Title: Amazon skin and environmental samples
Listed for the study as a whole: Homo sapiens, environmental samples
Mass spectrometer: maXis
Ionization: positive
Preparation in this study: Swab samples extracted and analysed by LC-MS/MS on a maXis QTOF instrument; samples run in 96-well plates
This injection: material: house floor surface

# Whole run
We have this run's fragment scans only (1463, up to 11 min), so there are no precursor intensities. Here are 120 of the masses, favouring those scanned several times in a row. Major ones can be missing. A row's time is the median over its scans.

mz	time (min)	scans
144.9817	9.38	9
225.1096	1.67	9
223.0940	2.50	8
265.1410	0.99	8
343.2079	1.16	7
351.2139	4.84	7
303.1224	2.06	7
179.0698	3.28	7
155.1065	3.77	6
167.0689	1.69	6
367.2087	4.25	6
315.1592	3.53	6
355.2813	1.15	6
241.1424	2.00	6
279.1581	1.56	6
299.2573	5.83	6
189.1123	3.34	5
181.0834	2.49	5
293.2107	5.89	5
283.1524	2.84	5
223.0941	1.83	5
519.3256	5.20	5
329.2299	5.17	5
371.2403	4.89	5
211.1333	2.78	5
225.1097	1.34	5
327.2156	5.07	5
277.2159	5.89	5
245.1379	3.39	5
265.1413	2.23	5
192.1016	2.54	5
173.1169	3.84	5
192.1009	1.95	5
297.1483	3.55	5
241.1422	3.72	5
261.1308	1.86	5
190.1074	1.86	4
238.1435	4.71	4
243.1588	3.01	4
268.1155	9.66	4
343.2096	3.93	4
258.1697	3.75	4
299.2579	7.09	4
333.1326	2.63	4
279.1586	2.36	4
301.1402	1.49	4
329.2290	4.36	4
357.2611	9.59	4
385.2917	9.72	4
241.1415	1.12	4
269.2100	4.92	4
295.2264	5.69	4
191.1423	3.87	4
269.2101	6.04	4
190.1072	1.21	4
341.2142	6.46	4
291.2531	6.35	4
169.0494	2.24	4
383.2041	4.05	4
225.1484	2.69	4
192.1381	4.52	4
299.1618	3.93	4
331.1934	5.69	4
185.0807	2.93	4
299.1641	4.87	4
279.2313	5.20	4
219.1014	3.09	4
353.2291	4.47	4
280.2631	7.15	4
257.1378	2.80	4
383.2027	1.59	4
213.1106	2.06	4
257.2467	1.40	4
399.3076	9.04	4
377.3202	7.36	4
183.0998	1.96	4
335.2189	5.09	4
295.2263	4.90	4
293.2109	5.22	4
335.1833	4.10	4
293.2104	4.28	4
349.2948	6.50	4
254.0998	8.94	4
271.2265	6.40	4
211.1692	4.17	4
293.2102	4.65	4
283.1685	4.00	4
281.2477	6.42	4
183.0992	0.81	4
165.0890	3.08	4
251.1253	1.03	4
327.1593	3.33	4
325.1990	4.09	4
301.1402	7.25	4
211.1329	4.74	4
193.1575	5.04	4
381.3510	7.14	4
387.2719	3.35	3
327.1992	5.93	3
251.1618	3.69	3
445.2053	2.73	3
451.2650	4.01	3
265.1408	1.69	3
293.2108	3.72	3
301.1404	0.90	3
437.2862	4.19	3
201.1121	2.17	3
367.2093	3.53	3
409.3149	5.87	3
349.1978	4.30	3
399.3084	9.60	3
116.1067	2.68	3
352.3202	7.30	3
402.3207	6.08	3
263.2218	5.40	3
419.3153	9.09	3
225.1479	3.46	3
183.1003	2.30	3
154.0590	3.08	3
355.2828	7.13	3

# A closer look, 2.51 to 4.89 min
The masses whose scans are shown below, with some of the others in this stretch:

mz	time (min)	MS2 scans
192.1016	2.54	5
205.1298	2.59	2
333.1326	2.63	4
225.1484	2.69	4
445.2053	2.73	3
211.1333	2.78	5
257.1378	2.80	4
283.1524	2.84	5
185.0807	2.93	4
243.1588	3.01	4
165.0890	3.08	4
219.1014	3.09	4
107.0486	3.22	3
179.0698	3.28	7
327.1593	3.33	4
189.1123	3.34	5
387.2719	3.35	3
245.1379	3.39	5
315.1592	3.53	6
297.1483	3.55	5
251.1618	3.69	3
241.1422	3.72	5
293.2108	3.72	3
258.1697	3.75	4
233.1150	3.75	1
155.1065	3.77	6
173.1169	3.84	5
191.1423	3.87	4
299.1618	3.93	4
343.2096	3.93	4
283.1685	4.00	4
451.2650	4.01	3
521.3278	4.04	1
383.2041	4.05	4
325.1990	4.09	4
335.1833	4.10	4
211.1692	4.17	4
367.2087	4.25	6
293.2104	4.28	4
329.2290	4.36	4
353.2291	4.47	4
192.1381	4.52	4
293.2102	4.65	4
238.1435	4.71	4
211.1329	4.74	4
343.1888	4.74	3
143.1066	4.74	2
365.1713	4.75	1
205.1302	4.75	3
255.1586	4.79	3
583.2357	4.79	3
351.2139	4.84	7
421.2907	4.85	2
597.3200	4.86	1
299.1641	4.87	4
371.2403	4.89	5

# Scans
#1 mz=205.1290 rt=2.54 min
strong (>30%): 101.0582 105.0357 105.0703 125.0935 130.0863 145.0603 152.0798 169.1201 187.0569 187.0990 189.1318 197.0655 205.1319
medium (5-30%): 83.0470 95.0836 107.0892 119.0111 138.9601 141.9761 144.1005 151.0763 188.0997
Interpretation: Small ions: 145.0603 C5H9N2O3+. No formula scored well. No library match.

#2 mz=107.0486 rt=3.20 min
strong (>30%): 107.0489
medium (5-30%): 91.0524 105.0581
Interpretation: Best ion formula, uncertain: C7H7O+. May be an in-source fragment.

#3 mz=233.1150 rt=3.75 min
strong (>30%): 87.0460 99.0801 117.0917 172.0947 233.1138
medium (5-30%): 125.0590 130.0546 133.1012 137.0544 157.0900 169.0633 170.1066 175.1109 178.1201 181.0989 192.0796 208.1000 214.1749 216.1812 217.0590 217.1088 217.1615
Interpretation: Best ion formula, uncertain: C12H18NaO3+. Some main peaks are unassigned, so the spectrum may be mixed.

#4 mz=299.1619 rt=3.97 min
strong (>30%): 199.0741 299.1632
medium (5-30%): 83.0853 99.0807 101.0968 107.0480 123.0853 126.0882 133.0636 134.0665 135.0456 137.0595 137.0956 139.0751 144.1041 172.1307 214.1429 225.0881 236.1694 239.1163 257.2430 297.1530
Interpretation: Tentatively cyclandelate, CC1CC(OC(=O)C(O)c2ccccc2)CC(C)(C)C1 (C17H24O3, [M+Na]+).

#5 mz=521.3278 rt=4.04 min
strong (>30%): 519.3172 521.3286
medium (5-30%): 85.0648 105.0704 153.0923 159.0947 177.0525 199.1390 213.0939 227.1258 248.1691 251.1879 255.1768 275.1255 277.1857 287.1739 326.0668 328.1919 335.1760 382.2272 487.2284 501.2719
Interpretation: Small ions: 105.0704 C8H9+. No formula scored well. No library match.

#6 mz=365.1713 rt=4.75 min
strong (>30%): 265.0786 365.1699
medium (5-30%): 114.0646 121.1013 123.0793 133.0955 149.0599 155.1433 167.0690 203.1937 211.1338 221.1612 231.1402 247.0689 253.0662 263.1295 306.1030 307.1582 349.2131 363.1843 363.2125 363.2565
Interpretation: Best ion formula, uncertain: C14H31NaO7P+. This ion alone may not settle the call.

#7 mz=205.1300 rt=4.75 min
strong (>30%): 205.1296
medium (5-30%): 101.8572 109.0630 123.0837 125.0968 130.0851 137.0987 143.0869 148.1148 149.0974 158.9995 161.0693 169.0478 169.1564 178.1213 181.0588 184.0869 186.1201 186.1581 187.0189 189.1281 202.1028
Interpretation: Small ions: 125.0968 C8H13O+. No formula scored well. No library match.

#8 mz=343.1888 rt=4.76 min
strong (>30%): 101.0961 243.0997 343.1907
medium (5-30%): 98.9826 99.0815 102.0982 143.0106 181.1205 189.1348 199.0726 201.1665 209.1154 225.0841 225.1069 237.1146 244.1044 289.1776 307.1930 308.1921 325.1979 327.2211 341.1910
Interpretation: Likely formula C14H31O7P ([M+H]+, ion C14H32O7P+).
Ranked candidates for C14H31O7P [M+H]+:
bis(2-butoxyethyl) 2-hydroxyethyl phosphate, CCCCOCCOP(=O)(OCCO)OCCOCCCC, p=0.38
2-butoxyethyl bis(2-ethoxyethyl) phosphate, CCCCOCCOP(=O)(OCCOCC)OCCOCC, p=0.13
1-butoxyethyl bis(1-ethoxyethyl) phosphate, CCCCOC(C)OP(=O)(OC(C)OCC)OC(C)OCC, p=0.04
other, p=0.45
Assigned peaks:
m/z 99.0815 C6H11O+
m/z 101.0961 C6H13O+
m/z 143.0106 C2H8O5P+
m/z 199.0726 C6H16O5P+ (loss of C8H16O2)
m/z 243.0997 C8H20O6P+ (loss of C6H12O)
m/z 343.1907 C14H32O7P+ precursor

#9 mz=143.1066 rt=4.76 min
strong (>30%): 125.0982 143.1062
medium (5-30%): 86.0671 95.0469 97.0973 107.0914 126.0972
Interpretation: Ion formula C8H15O2+; adduct and structure open. A better scan would help confirm this.

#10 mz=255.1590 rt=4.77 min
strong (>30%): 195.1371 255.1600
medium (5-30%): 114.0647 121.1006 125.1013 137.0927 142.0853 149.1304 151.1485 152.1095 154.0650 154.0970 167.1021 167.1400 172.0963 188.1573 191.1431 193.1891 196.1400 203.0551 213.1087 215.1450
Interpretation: Best ion formula, uncertain: C14H23O4+.

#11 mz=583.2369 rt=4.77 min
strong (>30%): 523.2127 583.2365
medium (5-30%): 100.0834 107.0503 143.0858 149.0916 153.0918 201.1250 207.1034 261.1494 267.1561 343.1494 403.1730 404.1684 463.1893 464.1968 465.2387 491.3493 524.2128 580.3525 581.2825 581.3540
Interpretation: Best ion formula, uncertain: C26H40NaO13+.
Assigned peaks:
m/z 143.0858 C11H11+
m/z 153.0918 C9H13O2+
m/z 201.1250 C12H18NaO+
m/z 261.1494 C16H21O3+
m/z 267.1561 C13H24NaO4+
m/z 343.1494 C18H24NaO5+
m/z 403.1730 C20H28NaO7+ (loss of C6H12O6)
m/z 404.1684 C18H28O10+•
m/z 523.2127 C24H36NaO11+ (loss of C2H4O2)
m/z 583.2365 C26H40NaO13+ precursor

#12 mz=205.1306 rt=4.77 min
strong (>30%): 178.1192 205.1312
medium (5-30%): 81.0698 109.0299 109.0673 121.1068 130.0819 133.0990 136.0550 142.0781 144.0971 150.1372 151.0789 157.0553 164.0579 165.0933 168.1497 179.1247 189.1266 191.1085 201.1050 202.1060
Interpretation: Best ion formula, uncertain: C10H18N2NaO+. This ion alone may not settle the call.

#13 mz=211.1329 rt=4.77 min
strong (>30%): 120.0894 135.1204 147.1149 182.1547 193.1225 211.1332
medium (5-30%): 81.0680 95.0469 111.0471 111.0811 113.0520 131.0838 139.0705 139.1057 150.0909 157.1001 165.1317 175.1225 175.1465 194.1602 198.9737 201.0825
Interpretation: Best ion formula, uncertain: C12H19O3+. Some main peaks are unassigned, so the spectrum may be mixed.

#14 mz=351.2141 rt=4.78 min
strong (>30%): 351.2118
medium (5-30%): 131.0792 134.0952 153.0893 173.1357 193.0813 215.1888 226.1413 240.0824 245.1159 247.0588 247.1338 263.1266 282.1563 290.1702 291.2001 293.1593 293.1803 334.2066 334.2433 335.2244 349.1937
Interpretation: Best ion formula, uncertain: C18H32NaO5+. This ion alone may not settle the call.

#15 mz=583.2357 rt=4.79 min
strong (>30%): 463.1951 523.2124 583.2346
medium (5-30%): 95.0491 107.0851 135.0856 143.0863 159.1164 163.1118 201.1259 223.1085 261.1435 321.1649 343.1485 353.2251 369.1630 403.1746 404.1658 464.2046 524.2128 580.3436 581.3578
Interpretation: Losses from the precursor: C2H4O2 to 523.2124. Small ions: 159.1164 C12H15+, 143.0863 C11H11+, 107.0851 C8H11+. No formula scored well. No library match.

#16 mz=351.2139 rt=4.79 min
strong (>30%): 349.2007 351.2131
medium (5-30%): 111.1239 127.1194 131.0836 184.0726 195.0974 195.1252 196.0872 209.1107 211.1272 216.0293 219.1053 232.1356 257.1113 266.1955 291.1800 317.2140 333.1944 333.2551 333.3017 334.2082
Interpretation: No formula scored well. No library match.

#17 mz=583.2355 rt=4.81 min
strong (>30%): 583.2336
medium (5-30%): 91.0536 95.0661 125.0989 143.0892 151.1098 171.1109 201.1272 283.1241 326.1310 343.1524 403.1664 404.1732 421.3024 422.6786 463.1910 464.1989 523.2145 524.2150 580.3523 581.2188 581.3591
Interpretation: Losses from the precursor: C2H4O2 to 523.2145. Small ions: 91.0536 C7H7+. No formula scored well. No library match.

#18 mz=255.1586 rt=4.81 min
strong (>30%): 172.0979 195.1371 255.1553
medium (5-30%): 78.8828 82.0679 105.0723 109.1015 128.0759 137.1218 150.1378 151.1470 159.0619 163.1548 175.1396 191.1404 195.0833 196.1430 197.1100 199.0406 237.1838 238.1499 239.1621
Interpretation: Losses from the precursor: C2H4O2 to 195.1371, C6H10O4 to 109.1015. Small ions: 163.1548 C6H19N4O+, 109.1015 C8H13+. No formula scored well. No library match.

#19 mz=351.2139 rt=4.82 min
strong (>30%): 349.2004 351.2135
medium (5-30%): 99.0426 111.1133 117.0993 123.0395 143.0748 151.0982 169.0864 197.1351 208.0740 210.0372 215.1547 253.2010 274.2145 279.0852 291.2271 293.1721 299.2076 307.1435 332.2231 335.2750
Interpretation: Best ion formula, uncertain: C18H32NaO5+. This ion alone may not settle the call.

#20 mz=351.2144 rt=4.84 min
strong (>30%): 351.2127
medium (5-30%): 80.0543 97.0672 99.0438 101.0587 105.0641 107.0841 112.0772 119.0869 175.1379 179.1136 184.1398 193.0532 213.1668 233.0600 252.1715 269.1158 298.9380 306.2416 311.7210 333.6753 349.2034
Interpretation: Best ion formula, uncertain: C18H32NaO5+. This ion alone may not settle the call.

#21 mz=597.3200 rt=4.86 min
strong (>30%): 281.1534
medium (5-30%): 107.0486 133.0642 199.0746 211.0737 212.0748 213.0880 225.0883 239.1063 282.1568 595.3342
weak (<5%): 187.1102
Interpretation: Ion formula C38H45O6+; adduct and structure open.
Assigned peaks:
m/z 107.0486 C7H7O+
m/z 133.0642 C9H9O+
m/z 199.0746 C13H11O2+
m/z 239.1063 C16H15O2+
m/z 281.1534 C19H21O2+

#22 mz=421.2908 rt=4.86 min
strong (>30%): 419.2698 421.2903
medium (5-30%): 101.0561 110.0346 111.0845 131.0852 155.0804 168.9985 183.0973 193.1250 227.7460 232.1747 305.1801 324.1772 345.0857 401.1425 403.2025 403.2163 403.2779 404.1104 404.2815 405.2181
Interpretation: Losses from the precursor: H2O to 403.2779. Small ions: 131.0852 C10H11+, 110.0346 C4H4N3O+. No formula scored well. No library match.

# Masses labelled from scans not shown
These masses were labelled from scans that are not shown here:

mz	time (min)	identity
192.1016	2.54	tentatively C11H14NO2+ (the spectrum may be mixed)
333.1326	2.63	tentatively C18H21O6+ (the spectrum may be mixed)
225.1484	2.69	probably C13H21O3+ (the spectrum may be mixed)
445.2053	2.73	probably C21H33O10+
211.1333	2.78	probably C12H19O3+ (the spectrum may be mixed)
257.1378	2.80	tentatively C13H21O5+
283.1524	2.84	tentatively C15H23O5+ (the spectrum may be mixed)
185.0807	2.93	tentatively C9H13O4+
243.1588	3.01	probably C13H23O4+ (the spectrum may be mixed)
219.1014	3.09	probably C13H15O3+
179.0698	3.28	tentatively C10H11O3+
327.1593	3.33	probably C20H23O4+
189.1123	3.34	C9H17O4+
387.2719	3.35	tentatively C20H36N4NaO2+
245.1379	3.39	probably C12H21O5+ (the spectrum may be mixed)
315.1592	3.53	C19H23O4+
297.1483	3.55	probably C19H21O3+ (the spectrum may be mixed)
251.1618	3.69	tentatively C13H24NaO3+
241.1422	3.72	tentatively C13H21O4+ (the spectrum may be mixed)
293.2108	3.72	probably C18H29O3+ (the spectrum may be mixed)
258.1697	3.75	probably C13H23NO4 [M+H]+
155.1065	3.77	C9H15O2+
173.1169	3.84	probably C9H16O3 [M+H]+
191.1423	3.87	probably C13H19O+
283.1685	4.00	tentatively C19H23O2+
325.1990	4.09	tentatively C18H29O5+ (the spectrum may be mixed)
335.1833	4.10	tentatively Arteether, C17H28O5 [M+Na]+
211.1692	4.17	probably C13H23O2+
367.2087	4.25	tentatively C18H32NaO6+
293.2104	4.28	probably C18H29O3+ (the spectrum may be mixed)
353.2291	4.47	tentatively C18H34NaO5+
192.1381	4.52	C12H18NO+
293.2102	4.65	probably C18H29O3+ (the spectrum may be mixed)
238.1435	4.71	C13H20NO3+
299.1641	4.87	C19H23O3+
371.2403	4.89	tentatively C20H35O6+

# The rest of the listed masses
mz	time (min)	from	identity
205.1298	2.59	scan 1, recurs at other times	unlabelled (perhaps background, or a peak's tail)
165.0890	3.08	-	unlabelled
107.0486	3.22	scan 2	tentatively C7H7O+
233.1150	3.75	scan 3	tentatively C12H18NaO3+ (the spectrum may be mixed)
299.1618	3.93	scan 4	tentatively cyclandelate, C17H24O3 [M+Na]+
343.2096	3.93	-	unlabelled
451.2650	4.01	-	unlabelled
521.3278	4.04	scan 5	unlabelled
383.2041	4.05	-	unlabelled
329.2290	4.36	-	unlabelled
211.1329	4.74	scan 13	tentatively C12H19O3+ (the spectrum may be mixed)
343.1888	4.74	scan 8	probably C14H31O7P [M+H]+
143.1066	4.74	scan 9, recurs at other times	probably C8H15O2+ (perhaps background, or a peak's tail)
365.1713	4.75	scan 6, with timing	probably [M+Na]+ of the molecule that gives 343.1888 (C14H31O7P)
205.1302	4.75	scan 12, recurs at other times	tentatively C10H18N2NaO+ (perhaps background, or a peak's tail)
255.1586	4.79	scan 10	tentatively C14H23O4+
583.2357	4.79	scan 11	tentatively C26H40NaO13+
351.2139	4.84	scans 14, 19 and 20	tentatively C18H32NaO5+
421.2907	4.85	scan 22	unlabelled
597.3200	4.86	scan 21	C38H45O6+

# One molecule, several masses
- At 4.74 min, 2 masses probably come from one molecule, C14H31O7P: 343.1888 [M+H]+ and 365.1713 [M+Na]+.